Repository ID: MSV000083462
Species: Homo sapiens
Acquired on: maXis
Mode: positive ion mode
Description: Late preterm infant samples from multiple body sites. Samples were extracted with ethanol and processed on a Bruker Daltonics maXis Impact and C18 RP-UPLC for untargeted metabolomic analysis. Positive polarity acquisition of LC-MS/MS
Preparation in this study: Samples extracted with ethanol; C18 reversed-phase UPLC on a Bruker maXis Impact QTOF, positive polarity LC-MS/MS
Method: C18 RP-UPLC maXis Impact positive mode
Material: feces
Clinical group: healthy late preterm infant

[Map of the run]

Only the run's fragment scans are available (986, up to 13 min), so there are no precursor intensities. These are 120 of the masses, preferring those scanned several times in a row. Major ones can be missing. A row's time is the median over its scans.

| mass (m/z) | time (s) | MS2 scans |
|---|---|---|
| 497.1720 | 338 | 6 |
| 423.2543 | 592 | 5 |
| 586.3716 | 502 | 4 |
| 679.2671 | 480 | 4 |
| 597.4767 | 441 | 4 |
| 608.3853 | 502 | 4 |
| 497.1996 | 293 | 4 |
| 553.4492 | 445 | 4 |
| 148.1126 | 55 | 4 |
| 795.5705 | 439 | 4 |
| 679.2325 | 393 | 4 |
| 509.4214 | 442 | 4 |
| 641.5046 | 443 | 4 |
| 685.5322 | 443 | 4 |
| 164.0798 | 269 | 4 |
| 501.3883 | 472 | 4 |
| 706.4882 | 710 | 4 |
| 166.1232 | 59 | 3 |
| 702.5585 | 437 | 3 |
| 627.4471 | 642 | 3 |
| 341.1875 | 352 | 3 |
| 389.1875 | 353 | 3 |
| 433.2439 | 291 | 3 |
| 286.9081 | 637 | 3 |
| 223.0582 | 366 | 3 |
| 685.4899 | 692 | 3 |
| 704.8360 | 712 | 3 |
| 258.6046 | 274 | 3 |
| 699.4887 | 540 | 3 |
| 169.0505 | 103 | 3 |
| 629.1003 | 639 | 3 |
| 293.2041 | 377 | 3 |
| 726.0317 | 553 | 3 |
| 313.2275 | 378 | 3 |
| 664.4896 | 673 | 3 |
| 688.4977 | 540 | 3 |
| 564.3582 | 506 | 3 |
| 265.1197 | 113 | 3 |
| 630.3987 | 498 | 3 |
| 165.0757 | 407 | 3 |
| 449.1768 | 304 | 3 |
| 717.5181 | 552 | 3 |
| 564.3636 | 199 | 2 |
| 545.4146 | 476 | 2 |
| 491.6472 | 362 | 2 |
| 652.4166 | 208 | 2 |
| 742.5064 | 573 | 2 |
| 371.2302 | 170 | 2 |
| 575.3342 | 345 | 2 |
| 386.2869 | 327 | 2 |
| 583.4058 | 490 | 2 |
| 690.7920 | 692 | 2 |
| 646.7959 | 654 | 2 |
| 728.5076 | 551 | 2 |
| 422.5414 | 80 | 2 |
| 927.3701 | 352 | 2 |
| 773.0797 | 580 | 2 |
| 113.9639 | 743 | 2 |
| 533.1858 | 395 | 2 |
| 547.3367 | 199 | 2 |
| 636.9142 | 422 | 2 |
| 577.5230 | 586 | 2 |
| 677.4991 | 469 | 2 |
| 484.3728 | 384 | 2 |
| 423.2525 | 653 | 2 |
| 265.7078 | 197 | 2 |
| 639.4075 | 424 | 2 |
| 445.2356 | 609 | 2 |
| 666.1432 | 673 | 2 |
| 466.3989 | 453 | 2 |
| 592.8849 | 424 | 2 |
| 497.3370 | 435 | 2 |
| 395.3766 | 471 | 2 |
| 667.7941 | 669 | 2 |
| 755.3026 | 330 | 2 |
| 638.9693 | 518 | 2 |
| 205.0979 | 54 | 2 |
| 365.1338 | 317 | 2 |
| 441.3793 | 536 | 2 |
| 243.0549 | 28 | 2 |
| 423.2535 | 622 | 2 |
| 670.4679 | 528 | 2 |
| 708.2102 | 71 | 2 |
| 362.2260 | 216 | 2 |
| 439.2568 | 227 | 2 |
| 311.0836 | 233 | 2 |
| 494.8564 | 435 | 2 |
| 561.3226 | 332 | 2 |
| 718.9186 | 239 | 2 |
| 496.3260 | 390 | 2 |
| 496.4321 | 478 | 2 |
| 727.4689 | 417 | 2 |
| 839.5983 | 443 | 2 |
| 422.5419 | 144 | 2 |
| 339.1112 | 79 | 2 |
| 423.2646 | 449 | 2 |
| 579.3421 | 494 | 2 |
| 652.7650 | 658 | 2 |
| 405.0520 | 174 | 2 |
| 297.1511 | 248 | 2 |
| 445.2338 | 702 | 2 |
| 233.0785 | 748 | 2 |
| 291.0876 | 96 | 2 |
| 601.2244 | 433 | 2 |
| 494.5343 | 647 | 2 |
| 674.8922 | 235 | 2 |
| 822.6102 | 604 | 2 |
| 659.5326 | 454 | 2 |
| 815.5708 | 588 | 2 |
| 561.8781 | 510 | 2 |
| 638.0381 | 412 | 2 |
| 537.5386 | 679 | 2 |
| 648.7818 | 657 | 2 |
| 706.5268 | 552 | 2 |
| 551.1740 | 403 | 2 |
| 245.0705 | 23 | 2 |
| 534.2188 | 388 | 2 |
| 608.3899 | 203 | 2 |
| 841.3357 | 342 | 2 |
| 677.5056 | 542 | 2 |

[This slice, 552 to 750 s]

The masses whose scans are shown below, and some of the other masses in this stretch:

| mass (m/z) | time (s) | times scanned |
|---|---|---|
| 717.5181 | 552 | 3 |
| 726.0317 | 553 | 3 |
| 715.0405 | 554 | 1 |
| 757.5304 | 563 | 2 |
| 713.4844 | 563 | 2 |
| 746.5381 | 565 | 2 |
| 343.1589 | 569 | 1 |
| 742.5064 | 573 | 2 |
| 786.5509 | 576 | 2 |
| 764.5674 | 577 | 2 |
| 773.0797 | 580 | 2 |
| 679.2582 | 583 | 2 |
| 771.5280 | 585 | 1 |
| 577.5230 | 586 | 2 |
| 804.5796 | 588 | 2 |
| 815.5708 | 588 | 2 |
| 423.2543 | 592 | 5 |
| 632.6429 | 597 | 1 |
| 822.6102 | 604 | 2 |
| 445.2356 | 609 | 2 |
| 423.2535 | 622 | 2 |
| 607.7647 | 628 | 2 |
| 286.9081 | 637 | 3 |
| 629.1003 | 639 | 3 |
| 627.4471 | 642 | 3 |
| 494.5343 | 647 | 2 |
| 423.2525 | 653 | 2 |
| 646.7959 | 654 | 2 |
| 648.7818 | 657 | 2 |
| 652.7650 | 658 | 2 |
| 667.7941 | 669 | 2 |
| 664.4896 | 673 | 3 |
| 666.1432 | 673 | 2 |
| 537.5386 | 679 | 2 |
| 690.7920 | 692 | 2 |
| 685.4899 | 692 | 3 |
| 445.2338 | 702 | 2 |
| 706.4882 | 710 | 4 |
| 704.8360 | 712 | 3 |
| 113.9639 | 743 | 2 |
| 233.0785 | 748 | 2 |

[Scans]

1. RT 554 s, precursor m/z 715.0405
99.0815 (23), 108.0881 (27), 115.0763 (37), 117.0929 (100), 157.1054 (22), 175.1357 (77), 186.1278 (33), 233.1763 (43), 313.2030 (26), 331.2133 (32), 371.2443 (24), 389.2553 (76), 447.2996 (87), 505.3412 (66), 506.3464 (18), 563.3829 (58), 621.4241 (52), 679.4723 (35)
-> No formula scored well. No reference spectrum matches.

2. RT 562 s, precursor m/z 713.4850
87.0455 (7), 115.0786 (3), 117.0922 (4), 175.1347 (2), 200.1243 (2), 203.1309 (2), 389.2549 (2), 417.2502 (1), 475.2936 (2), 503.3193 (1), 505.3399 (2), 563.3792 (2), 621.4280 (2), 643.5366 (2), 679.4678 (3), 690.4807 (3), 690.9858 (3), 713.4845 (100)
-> Fragments with one fitting formula: 87.0455 C4H7O2+. No formula scored well. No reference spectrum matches.

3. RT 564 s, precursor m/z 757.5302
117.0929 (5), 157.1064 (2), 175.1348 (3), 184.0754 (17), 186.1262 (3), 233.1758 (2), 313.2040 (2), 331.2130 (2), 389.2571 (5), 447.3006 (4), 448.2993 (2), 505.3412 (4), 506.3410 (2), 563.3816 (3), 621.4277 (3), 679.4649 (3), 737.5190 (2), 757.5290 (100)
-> Best ion formula, uncertain: C42H75N2NaO6P+. Another ion of the same compound would help confirm this.
Assigned peaks:
  757.5290: precursor
  186.1262: C11H17NNa+
  117.0929: C6H13O2+

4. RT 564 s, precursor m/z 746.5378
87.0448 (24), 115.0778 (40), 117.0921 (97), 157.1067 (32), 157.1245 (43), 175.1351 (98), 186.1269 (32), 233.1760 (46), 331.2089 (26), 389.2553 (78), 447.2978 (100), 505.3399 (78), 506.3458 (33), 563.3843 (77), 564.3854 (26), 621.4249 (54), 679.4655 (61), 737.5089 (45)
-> Fragments with one fitting formula: 115.0778 C6H11O2+, 87.0448 C4H7O2+. No formula scored well. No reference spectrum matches.

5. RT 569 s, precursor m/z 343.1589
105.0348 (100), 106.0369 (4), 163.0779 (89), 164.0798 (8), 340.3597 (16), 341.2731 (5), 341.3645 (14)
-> Tentatively Di(propylene glycol) dibenzoate, CC(COCC(C)OC(=O)c1ccccc1)OC(=O)c1ccccc1 (C20H22O5, [M+H]+). Likely class: Benzene and substituted derivatives.
Assigned peaks:
  163.0779: C10H11O2+
  105.0348: C7H5O+
Possible structures for C20H22O5 [M+H]+ (probability):
  Di(propylene glycol) dibenzoate, CC(COCC(C)OC(=O)c1ccccc1)OC(=O)c1ccccc1 (60%)
  2-(2-benzoyloxypropoxy)propyl benzoate, CC(COC(=O)c1ccccc1)OCC(C)OC(=O)c1ccccc1 (11%)
  3-(3-benzoyloxypropoxy)propyl benzoate, O=C(OCCCOCCCOC(=O)c1ccccc1)c1ccccc1 (10%)
  2-(1-benzoyloxypropan-2-yloxy)propyl benzoate, CC(COC(=O)c1ccccc1)OC(C)COC(=O)c1ccccc1 (9%)
  none of these (10%)

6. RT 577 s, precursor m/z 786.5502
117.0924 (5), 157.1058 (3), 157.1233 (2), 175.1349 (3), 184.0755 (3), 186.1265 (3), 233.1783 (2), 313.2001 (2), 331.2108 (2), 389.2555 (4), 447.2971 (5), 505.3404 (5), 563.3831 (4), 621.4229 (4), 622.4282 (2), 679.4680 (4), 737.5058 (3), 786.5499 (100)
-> Best ion formula, uncertain: C44H78NNaO7P+. Another ion of the same compound would help confirm this.
Assigned peaks:
  786.5499: precursor
  186.1265: C11H17NNa+
  175.1349: C9H19O3+
  157.1233: C9H17O2+
  117.0924: C6H13O2+

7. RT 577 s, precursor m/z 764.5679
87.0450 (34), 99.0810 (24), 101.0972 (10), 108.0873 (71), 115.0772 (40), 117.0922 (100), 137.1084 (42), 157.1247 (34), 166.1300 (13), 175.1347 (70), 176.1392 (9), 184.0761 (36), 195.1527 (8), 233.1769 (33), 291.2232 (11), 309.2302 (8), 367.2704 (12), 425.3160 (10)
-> A weak lead: PC O-36:6, C44H78NO7P, [M+H]+. A better scan would help confirm this.
Assigned peaks:
  233.1769: C12H25O4+
  175.1347: C9H19O3+
  157.1247: C9H17O2+
  117.0922: C6H13O2+
  115.0772: C6H11O2+
  101.0972: C6H13O+
  99.0810: C6H11O+
  87.0450: C4H7O2+

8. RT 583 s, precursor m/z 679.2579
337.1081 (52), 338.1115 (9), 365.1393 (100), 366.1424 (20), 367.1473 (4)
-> Formula candidates: C40H39O10+ 0.13. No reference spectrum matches.

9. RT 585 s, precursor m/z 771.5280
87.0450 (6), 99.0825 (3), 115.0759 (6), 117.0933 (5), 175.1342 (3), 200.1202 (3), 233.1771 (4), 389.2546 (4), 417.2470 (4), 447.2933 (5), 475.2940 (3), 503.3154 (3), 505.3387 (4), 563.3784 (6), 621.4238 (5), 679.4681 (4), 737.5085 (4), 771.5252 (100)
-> Fragments with one fitting formula: 117.0933 C6H13O2+, 87.0450 C4H7O2+. No formula scored well. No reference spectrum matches.

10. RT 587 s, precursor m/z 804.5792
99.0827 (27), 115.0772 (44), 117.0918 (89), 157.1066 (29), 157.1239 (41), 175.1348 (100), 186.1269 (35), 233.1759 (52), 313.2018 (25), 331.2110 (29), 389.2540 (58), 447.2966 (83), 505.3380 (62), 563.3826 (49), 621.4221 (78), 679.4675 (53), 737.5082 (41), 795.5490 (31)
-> Fragments with one fitting formula: 99.0827 C6H11O+. No formula scored well. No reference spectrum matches.

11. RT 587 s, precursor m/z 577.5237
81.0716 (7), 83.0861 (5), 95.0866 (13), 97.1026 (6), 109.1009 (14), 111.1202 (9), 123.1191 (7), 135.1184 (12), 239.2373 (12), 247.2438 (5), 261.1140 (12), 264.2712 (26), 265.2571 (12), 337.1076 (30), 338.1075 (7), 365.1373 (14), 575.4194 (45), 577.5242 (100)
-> Composition C37H69O4+; not identified further. A better scan would help confirm this.

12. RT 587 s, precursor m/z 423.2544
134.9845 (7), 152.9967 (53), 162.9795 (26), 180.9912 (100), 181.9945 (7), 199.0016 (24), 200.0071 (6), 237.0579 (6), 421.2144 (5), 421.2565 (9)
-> Ion C20H40O7P+, likely [M+H]+ of C20H39O7P; structure open. A better scan would help confirm this.
Assigned peaks:
  180.9912: C4H6O6P+
  162.9795: C4H4O5P+
  152.9967: C3H6O5P+
  134.9845: C3H4O4P+
Possible structures for C20H39O7P [M+H]+ (probability):
  dibutyl 2-dibutoxyphosphorylbutanedioate, CCCCOC(=O)CC(C(=O)OCCCC)P(=O)(OCCCC)OCCCC (30%)
  (1,4-dioctoxy-1,4-dioxobutan-2-yl)phosphonic acid, CCCCCCCCOC(=O)CC(C(=O)OCCCCCCCC)P(=O)(O)O (11%)
  none of these (59%)

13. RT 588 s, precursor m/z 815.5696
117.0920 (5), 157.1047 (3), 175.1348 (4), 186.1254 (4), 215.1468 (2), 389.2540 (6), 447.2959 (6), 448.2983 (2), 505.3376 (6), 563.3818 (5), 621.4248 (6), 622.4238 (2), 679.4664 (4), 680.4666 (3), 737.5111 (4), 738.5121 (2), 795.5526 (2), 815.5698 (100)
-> Best ion formula, uncertain: C46H81NaO8P+. Another ion of the same compound would help confirm this.
Assigned peaks:
  815.5698: precursor
  737.5111: C40H75NaO8P+
  563.3818: C31H57NaO5P+
  505.3376: C26H50O7P+
  175.1348: C9H19O3+
  117.0920: C6H13O2+

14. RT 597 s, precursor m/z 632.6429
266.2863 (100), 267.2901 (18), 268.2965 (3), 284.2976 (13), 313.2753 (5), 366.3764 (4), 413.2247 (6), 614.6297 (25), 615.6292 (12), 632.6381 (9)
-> Best ion formula, uncertain: C42H82NO2+. A better scan would help confirm this.
Assigned peaks:
  632.6381: precursor
  614.6297: C42H80NO+
  366.3764: C24H48NO+
  284.2976: C18H38NO+
  266.2863: C18H36N+

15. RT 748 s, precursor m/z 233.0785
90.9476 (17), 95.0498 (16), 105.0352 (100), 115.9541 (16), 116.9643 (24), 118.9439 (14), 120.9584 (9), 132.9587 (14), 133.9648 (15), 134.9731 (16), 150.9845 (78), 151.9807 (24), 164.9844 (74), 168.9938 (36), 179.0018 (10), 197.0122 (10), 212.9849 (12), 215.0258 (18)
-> Composition C11H14NaO4+; not identified further. Another ion of the same compound would help confirm this. Some main peaks are unassigned, so the spectrum may be mixed.

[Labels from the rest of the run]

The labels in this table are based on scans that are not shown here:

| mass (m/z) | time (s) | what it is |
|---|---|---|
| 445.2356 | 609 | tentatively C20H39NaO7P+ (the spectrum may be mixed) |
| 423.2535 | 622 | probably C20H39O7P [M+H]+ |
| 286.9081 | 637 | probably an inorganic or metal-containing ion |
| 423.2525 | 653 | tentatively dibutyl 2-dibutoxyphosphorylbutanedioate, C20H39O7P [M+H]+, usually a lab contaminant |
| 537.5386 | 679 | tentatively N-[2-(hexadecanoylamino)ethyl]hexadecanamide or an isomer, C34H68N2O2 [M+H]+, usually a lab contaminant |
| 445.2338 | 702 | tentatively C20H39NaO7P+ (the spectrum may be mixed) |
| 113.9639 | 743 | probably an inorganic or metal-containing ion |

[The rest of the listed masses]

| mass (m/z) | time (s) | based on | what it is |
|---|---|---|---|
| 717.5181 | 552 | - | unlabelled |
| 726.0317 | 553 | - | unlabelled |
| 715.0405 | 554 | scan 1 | unlabelled |
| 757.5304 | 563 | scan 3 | tentatively C42H75N2NaO6P+ |
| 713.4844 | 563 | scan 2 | unlabelled |
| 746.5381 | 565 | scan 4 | unlabelled |
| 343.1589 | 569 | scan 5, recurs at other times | tentatively Di(propylene glycol) dibenzoate, C20H22O5 [M+H]+, usually a lab contaminant (perhaps background, or a peak's tail) |
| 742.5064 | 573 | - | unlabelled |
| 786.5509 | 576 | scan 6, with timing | probably [M+Na]+ of the molecule that gives 764.5674 (tentatively PC O-36:6) |
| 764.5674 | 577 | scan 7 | tentatively PC O-36:6, C44H78NO7P [M+H]+ |
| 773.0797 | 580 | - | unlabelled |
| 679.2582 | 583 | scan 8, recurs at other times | unlabelled (perhaps background, or a peak's tail) |
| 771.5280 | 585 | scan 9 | unlabelled |
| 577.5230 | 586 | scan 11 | probably C37H69O4+ |
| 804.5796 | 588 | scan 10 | unlabelled |
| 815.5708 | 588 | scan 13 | tentatively C46H81NaO8P+ |
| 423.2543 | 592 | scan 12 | probably C20H39O7P [M+H]+ |
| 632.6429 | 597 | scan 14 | tentatively C42H82NO2+ |
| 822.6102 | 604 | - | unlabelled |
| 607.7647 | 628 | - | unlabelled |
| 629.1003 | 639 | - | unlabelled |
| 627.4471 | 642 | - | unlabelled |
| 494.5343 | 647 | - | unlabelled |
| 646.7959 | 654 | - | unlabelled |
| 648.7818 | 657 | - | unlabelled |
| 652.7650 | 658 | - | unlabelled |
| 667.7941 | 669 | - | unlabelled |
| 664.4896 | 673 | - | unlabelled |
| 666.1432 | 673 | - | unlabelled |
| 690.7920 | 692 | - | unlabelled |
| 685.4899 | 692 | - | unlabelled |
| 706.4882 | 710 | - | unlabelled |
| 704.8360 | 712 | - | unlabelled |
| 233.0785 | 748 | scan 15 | probably C11H14NaO4+ (the spectrum may be mixed) |

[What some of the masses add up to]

- At 577 s, 2 masses probably come from one molecule, tentatively PC O-36:6 (C44H78NO7P): 764.5674 [M+H]+ and 786.5509 [M+Na]+.